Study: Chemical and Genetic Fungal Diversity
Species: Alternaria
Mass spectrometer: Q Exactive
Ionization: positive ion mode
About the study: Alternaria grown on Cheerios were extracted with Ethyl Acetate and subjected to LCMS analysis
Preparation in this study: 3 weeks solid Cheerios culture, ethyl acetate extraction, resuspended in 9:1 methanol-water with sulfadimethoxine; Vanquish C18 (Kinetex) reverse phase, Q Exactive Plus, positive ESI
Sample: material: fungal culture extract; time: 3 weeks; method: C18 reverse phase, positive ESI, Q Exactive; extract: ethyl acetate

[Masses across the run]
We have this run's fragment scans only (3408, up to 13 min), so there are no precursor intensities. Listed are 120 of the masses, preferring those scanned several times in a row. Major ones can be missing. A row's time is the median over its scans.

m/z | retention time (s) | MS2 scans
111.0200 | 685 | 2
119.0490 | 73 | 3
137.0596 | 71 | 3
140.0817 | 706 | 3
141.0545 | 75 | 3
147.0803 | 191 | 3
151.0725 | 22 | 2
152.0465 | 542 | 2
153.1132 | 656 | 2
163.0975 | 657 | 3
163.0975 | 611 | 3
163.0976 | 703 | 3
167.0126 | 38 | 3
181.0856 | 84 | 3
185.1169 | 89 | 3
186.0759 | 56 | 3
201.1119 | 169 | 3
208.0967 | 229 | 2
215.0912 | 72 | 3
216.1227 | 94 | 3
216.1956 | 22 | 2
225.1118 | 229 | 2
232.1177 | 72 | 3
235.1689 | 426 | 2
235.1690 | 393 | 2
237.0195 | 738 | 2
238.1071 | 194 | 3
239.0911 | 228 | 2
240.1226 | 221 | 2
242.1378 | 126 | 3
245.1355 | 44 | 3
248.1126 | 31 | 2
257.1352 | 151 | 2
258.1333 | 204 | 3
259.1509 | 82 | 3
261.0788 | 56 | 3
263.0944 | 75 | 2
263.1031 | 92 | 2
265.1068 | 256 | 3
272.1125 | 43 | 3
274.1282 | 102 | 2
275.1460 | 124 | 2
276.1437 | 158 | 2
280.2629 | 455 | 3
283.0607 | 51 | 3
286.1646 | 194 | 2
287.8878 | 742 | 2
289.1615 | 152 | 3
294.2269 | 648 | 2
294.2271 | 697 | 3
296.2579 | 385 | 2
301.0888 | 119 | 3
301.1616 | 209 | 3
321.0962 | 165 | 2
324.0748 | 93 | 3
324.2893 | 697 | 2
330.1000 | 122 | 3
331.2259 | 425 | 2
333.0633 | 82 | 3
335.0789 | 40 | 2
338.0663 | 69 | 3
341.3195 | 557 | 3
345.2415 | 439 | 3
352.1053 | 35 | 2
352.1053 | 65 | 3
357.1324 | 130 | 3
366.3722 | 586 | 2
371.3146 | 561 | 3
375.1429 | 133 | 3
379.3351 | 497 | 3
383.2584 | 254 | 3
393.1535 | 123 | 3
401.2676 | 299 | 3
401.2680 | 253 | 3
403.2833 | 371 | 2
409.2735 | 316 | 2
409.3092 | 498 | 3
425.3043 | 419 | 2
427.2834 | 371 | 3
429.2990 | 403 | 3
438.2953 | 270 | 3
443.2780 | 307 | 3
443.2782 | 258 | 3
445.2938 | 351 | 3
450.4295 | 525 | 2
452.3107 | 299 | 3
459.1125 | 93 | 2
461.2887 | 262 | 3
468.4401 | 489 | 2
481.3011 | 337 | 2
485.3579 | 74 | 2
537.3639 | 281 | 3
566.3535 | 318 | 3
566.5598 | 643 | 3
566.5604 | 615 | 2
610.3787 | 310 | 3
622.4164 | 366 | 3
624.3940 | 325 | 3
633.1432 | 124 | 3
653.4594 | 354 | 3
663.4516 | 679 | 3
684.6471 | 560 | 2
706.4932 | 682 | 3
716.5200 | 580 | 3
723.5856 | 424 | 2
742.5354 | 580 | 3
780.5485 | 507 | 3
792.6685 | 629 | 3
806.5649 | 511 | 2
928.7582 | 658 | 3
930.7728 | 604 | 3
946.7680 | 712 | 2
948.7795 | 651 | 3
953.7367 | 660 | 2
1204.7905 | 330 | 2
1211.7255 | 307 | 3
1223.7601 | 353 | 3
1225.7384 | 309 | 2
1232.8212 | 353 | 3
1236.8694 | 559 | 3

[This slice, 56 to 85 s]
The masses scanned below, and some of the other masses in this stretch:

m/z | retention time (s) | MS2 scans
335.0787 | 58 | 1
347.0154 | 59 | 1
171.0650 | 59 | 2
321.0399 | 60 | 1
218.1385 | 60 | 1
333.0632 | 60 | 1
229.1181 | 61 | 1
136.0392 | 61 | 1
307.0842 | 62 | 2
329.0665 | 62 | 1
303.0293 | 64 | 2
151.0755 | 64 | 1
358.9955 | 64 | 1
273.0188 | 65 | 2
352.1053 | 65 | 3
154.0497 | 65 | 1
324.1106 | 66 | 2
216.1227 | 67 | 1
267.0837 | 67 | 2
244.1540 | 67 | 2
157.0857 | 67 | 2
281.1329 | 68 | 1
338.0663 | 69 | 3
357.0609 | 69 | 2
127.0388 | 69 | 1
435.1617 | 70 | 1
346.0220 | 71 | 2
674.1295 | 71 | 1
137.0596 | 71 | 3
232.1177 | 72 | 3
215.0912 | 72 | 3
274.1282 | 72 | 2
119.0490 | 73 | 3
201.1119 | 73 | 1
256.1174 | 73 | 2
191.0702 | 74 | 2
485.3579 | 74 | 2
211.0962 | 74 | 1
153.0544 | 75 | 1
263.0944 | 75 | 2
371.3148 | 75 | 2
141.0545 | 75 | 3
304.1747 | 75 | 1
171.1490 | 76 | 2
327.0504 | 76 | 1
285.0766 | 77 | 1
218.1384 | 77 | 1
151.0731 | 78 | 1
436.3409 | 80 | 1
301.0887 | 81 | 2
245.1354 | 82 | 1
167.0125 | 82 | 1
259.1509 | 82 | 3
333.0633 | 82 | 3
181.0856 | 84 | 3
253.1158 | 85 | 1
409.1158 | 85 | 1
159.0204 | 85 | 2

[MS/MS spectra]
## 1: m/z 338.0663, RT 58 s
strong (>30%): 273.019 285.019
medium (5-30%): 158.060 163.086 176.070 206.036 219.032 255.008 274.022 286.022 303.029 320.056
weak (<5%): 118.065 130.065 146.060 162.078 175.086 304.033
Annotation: Ion C12H18Cl2N3O4+, likely [M+NH4]+ of C12H14Cl2N2O4; structure open. Class: Benzene and substituted derivatives.
Fragment ions:
320.056: C12H16Cl2N3O3+ loss of H2O
303.029: C12H13Cl2N2O3+ loss of H2O + NH3
285.019: C12H11Cl2N2O2+ loss of 2 H2O + NH3
273.019: C11H11Cl2N2O2+
255.008: C11H9Cl2N2O+
219.032: C11H8ClN2O+
206.036: C11H9ClNO+
176.070: C10H10NO2+
175.086: C10H11N2O+
163.086: C9H11N2O+
158.060: C10H8NO+
146.060: C9H8NO+
130.065: C9H8N+
Possible structures for C12H14Cl2N2O4 [M+NH4]+ (probability):
NC(=O)c1ccc(C(O)C(CO)NC(=O)C(Cl)Cl)cc1 18%
O=CNc1ccc(C(O)C(CO)NC(=O)C(Cl)Cl)cc1 (in silico) 12%
none of these 70%

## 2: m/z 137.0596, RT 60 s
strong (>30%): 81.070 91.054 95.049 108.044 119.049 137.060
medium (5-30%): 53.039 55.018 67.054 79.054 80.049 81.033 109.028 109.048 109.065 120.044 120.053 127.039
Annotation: Ion formula C8H9O2+; adduct and structure open.
Fragment ions:
137.060: precursor
119.049: C8H7O+ loss of H2O
109.065: C7H9O+ loss of CO
109.028: C6H5O2+ loss of C2H4
95.049: C6H7O+ loss of C2H2O
91.054: C7H7+ loss of CH2O2
81.070: C6H9+ loss of C2O2
81.033: C5H5O+ loss of C3H4O
79.054: C6H7+ loss of C2H2O2
67.054: C5H7+ loss of C3H2O2
55.018: C3H3O+ loss of C5H6O
53.039: C4H5+ loss of C4H4O2

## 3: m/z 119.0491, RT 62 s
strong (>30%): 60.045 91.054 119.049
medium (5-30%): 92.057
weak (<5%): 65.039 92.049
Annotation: Ion formula C8H7O+; adduct and structure open. This scan alone may not settle the call.
Fragment ions:
119.049: precursor
91.054: C7H7+ loss of CO
65.039: C5H5+ loss of C3H2O

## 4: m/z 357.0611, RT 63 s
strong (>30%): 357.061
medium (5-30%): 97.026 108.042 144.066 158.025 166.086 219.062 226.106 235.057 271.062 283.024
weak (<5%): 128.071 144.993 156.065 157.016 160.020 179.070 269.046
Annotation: Losses from the precursor: C3H2O3 to 271.062. By mass alone: 156.065 C7H10NO3+, 144.066 C6H10NO3+, 128.071 C6H10NO2+.

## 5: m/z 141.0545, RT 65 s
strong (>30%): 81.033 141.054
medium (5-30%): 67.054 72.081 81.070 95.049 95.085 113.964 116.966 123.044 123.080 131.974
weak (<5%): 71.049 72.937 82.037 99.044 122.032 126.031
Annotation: Ion C7H9O3+, likely [M+H]+ of C7H8O3; structure open.
Fragment ions:
141.054: precursor
123.044: C7H7O2+ loss of H2O
95.049: C6H7O+ loss of CH2O2
81.033: C5H5O+ loss of C2H4O2
67.054: C5H7+ loss of C2H2O3

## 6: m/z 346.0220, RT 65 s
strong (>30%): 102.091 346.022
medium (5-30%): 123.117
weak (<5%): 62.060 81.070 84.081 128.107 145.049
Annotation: By mass alone: 123.117 C9H15+, 102.091 C5H12NO+, 81.070 C6H9+, 62.060 C2H8NO+.

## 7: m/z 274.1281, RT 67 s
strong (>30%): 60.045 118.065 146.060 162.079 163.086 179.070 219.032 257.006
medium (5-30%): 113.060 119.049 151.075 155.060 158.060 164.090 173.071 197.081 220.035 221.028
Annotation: Ion formula C12H20NO6+; adduct and structure open. This scan alone may not settle the call.
Fragment ions:
197.081: C10H13O4+ loss of C2H7NO2
179.070: C10H11O3+
158.060: C10H8NO+
151.075: C9H11O2+
146.060: C9H8NO+
119.049: C8H7O+
118.065: C8H8N+
113.060: C6H9O2+
60.045: C2H6NO+

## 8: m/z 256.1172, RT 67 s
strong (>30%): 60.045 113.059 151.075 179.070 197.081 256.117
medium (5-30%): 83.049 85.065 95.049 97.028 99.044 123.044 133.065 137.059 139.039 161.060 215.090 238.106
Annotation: Ion formula C12H18NO5+; adduct and structure open.
Fragment ions:
256.117: precursor
215.090: C10H15O5+ loss of C2H3N
197.081: C10H13O4+ loss of C2H5NO
179.070: C10H11O3+ loss of C2H7NO2
161.060: C10H9O2+
151.075: C9H11O2+
139.039: C7H7O3+
137.059: C8H9O2+
133.065: C9H9O+
123.044: C7H7O2+
113.059: C6H9O2+
99.044: C5H7O2+
97.028: C5H5O2+
95.049: C6H7O+
85.065: C5H9O+
83.049: C5H7O+
60.045: C2H6NO+

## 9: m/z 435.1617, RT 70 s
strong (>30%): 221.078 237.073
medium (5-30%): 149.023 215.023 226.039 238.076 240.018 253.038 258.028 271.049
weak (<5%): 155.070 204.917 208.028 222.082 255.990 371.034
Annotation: Ion C20H28NaO9+, likely [M+Na]+ of C20H28O9; structure open.
Fragment ions:
237.073: C10H14NaO5+
221.078: C10H14NaO4+
149.023: C8H5O3+

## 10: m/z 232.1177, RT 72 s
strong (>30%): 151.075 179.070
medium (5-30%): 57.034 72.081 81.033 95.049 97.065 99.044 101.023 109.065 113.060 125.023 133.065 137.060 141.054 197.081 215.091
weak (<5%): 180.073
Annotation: Ion C10H18NO5+, likely [M+NH4]+ of C10H14O5; structure open.
Fragment ions:
215.091: C10H15O5+ loss of NH3
197.081: C10H13O4+ loss of H2O + NH3
179.070: C10H11O3+ loss of 2 H2O + NH3
151.075: C9H11O2+
141.054: C7H9O3+ loss of C3H9NO2
137.060: C8H9O2+
133.065: C9H9O+
125.023: C6H5O3+
113.060: C6H9O2+
109.065: C7H9O+
101.023: C4H5O3+
99.044: C5H7O2+
97.065: C6H9O+
95.049: C6H7O+
81.033: C5H5O+
57.034: C3H5O+

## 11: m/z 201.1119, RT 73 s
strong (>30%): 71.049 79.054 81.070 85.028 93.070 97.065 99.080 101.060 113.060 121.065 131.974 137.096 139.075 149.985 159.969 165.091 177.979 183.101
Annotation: Ion formula C10H17O4+; adduct and structure open.
Fragment ions:
183.101: C10H15O3+ loss of H2O
165.091: C10H13O2+ loss of 2 H2O
139.075: C8H11O2+ loss of C2H6O2
137.096: C9H13O+ loss of CH2O2 + H2O
121.065: C8H9O+
113.060: C6H9O2+ loss of C4H8O2
101.060: C5H9O2+
99.080: C6H11O+
97.065: C6H9O+
93.070: C7H9+
85.028: C4H5O2+
81.070: C6H9+
79.054: C6H7+
71.049: C4H7O+

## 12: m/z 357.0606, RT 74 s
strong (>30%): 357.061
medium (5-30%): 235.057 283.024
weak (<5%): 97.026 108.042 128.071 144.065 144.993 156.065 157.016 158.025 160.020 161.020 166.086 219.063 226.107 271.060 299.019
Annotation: Best ion formula, uncertain: C13H18NaO8S+. Another ion of the same compound would help confirm this.
Fragment ions:
357.061: precursor
299.019: C10H12NaO7S+ loss of C3H6O
283.024: C10H12NaO6S+ loss of C3H6O2
235.057: C10H12NaO5+
219.063: C10H12NaO4+
161.020: C7H6NaO3+
157.016: C3H9O5S+
144.993: C3H6NaO3S+
97.026: C3H6NaO2+

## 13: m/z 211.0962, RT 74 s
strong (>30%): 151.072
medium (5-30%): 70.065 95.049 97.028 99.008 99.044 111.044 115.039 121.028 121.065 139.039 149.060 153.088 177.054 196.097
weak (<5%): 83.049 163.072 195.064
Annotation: Ion C11H15O4+, likely [M+H]+ of C11H14O4; structure open. Some main peaks are unassigned, so the spectrum may be mixed.

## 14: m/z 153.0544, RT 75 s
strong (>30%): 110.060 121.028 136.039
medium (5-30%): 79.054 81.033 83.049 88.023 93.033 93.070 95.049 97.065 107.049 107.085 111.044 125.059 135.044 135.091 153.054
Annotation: Ion C8H9O3+, likely [M+H]+ of C8H8O3; structure open.
Fragment ions:
153.054: precursor
135.044: C8H7O2+ loss of H2O
125.059: C7H9O2+ loss of CO
121.028: C7H5O2+ loss of CH4O
111.044: C6H7O2+ loss of C2H2O
107.049: C7H7O+ loss of CH2O2
97.065: C6H9O+ loss of C2O2
95.049: C6H7O+ loss of C2H2O2
93.033: C6H5O+ loss of C2H4O2
83.049: C5H7O+ loss of C3H2O2
81.033: C5H5O+ loss of C3H4O2
79.054: C6H7+ loss of C2H2O3

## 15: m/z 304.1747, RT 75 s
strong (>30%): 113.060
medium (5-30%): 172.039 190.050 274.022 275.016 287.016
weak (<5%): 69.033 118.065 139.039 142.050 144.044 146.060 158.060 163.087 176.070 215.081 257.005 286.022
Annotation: Likely C=C(C)C(=O)OCCOCCOCCOC(=O)C(=C)C (C14H22O6, [M+NH4]+). Class: Carboxylic acids and derivatives.
Fragment ions:
158.060: C10H8NO+
139.039: C7H7O3+
113.060: C6H9O2+ (piece *CCOC(=O)C(=C)C)
Possible structures for C14H22O6 [M+NH4]+ (probability):
C=C(C)C(=O)OCCOCCOCCOC(=O)C(=C)C 71%
none of these 29%

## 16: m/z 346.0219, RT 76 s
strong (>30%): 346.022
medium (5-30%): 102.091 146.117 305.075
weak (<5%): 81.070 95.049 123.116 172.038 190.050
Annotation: By mass alone: 123.116 C9H15+, 102.091 C5H12NO+, 95.049 C6H7O+, 81.070 C6H9+.

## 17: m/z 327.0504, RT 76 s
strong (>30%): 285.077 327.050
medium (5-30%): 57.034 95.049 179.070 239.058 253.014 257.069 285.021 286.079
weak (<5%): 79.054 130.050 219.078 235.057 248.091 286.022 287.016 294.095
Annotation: Likely metal adduct ion.

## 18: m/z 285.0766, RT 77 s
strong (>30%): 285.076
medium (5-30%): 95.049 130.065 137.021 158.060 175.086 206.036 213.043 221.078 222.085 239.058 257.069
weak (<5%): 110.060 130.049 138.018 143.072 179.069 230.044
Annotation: By mass alone: 130.065 C9H8N+, 130.049 C5H8NO3+, 95.049 C6H7O+. Commonly read as 130.065 (indole methylene), though other structures fit.

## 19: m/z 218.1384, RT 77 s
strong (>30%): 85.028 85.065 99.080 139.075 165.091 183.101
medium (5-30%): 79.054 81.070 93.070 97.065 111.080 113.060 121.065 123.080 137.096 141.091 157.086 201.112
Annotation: Ion formula C10H20NO4+; adduct and structure open.
Fragment ions:
201.112: C10H17O4+ loss of NH3
183.101: C10H15O3+ loss of H2O + NH3
165.091: C10H13O2+ loss of 2 H2O + NH3
157.086: C8H13O3+ loss of C2H7NO
141.091: C8H13O2+ loss of C2H7NO2
139.075: C8H11O2+
137.096: C9H13O+
123.080: C8H11O+
121.065: C8H9O+
113.060: C6H9O2+
111.080: C7H11O+
99.080: C6H11O+
97.065: C6H9O+
93.070: C7H9+
85.065: C5H9O+
85.028: C4H5O2+
81.070: C6H9+
79.054: C6H7+

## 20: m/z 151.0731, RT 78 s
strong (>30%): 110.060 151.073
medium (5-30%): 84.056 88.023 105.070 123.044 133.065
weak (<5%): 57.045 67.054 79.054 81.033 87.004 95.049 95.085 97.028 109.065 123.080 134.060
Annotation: Best ion formula, uncertain: C7H12NaO2+. Another ion of the same compound would help confirm this.

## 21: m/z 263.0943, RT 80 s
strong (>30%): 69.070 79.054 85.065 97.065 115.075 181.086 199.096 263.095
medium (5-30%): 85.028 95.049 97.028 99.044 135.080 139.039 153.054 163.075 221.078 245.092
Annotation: Formula candidates: C11H19O5S+, score 0.75. Top candidate: [M+H]+ of C11H18O5S. Under C11H19O5S+: fragments: 199.096 C10H15O4+, 181.086 C10H13O3+, 163.075 C10H11O2+, 153.054 C8H9O3+, 139.039 C7H7O3+, 135.080 C9H11O+, 115.075 C6H11O2+, 99.044 C5H7O2+, 97.065 C6H9O+, 97.028 C5H5O2+, 95.049 C6H7O+, 85.065 C5H9O+, 85.028 C4H5O2+, 79.054 C6H7+, 69.070 C5H9+.

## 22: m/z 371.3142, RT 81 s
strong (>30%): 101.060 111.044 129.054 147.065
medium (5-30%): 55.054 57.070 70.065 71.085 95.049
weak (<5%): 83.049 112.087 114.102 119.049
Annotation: Putatively Di(2-ethylhexyl) adipate (C22H42O4, [M+H]+): CCCCC(CC)COC(=O)CCCCC(=O)OCC(CC)CCCC.
Fragment ions:
147.065: C6H11O4+
129.054: C6H9O3+
111.044: C6H7O2+
101.060: C5H9O2+
71.085: C5H11+
57.070: C4H9+ (piece *CCCC)
55.054: C4H7+

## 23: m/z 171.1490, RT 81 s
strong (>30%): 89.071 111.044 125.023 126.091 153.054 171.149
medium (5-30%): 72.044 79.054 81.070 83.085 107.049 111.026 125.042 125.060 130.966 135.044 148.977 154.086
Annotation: Ion formula C9H19N2O+; adduct and structure open. This scan alone may not settle the call.

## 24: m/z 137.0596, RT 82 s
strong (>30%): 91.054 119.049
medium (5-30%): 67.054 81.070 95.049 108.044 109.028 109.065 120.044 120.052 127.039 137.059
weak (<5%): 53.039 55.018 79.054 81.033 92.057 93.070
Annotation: Ion formula C8H9O2+; adduct and structure open.
Fragment ions:
137.059: precursor
119.049: C8H7O+ loss of H2O
109.065: C7H9O+ loss of CO
109.028: C6H5O2+ loss of C2H4
95.049: C6H7O+ loss of C2H2O
93.070: C7H9+ loss of CO2
91.054: C7H7+ loss of CH2O2
81.070: C6H9+ loss of C2O2
81.033: C5H5O+ loss of C3H4O
79.054: C6H7+ loss of C2H2O2
67.054: C5H7+ loss of C3H2O2

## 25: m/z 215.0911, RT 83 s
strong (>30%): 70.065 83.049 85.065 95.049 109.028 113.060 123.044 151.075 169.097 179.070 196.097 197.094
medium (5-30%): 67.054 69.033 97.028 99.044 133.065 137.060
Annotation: Appears at about the same time as scan 10, and the two masses fit one molecule, C10H14O5, as [M+NH4]+ there and [M+H]+ here. Without that clue: Losses from the precursor: 2 H2O to 179.070, CH2O2 + H2O to 151.075, C5H8O4 to 83.049, C6H10O4 to 69.033. By mass alone: 169.097 C8H13N2O2+, 137.060 C8H9O2+, 123.044 C7H7O2+, 113.060 C6H9O2+, 109.028 C6H5O2+, 99.044 C5H7O2+, 97.028 C5H5O2+, 95.049 C6H7O+, 85.065 C5H9O+, 83.049 C5H7O+, 70.065 C4H8N+, 69.033 C4H5O+, 67.054 C5H7+. Commonly read as 70.065 (proline immonium), though other structures fit.

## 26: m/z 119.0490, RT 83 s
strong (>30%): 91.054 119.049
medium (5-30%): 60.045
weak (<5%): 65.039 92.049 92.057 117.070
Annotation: Ion formula C8H7O+; adduct and structure open.
Fragment ions:
119.049: precursor
91.054: C7H7+ loss of CO

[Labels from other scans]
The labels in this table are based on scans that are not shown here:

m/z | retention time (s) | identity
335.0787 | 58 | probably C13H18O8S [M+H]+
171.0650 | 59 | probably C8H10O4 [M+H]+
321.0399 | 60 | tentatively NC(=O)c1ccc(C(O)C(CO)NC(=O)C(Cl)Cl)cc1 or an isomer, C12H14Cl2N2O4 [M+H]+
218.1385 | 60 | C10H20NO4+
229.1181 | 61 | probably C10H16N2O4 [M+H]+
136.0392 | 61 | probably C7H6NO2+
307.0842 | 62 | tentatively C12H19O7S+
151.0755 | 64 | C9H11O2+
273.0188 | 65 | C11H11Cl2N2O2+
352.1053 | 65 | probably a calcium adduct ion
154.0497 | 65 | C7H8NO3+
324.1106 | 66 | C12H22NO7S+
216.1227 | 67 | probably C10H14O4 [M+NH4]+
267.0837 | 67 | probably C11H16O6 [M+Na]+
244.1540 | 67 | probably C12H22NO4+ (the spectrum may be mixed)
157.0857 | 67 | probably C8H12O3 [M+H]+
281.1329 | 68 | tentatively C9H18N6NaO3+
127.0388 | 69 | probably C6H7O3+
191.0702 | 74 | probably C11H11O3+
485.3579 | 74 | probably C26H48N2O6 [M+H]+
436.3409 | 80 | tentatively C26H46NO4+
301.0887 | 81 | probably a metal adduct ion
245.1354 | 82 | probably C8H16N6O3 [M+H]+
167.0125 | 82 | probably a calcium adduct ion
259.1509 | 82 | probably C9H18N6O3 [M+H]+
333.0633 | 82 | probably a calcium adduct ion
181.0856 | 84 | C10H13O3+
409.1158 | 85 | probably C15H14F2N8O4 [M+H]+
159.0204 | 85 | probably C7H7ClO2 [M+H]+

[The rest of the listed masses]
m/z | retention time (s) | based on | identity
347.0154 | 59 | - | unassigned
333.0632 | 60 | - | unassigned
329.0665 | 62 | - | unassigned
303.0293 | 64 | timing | probably [M+H-H2O]+ of the molecule that gives 321.0399 (tentatively NC(=O)c1ccc(C(O)C(CO)NC(=O)C(Cl)Cl)cc1 or an isomer)
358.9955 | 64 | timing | probably [M+K]+ of the molecule that gives 321.0399 (tentatively NC(=O)c1ccc(C(O)C(CO)NC(=O)C(Cl)Cl)cc1 or an isomer)
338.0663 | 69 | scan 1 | probably C12H14Cl2N2O4 [M+NH4]+
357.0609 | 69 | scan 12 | tentatively C13H18NaO8S+
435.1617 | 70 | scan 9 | probably C20H28O9 [M+Na]+
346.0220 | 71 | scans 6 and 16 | unassigned
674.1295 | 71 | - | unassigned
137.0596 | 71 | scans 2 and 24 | C8H9O2+
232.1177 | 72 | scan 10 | probably C10H14O5 [M+NH4]+
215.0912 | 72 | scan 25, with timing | probably [M+H]+ of the molecule that gives 232.1177 (C10H14O5)
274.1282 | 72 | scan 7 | probably C12H20NO6+
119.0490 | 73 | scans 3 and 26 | probably C8H7O+
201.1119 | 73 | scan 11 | C10H17O4+
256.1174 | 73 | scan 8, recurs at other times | C12H18NO5+ (perhaps background, or a peak's tail)
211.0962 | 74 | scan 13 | probably C11H14O4 [M+H]+ (the spectrum may be mixed)
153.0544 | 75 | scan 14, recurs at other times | probably C8H8O3 [M+H]+ (perhaps background, or a peak's tail)
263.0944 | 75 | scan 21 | unassigned
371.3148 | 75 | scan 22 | putatively Di(2-ethylhexyl) adipate, C22H42O4 [M+H]+, usually a lab contaminant
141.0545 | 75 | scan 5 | probably C7H8O3 [M+H]+
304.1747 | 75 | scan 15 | likely C=C(C)C(=O)OCCOCCOCCOC(=O)C(=C)C, C14H22O6 [M+NH4]+, usually a lab contaminant
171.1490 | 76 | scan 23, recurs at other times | probably C9H19N2O+ (perhaps background, or a peak's tail)
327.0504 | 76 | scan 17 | probably a metal adduct ion
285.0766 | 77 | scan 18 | unassigned
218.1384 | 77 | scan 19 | C10H20NO4+
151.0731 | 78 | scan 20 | tentatively C7H12NaO2+
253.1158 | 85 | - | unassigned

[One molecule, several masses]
- At 60 s, 3 masses probably come from one molecule, tentatively NC(=O)c1ccc(C(O)C(CO)NC(=O)C(Cl)Cl)cc1 or an isomer (C12H14Cl2N2O4): 321.0399 [M+H]+, 358.9955 [M+K]+ and 303.0293 [M+H-H2O]+.
- At 72 s, 2 masses probably come from one molecule, C10H14O5: 232.1177 [M+NH4]+ and 215.0912 [M+H]+.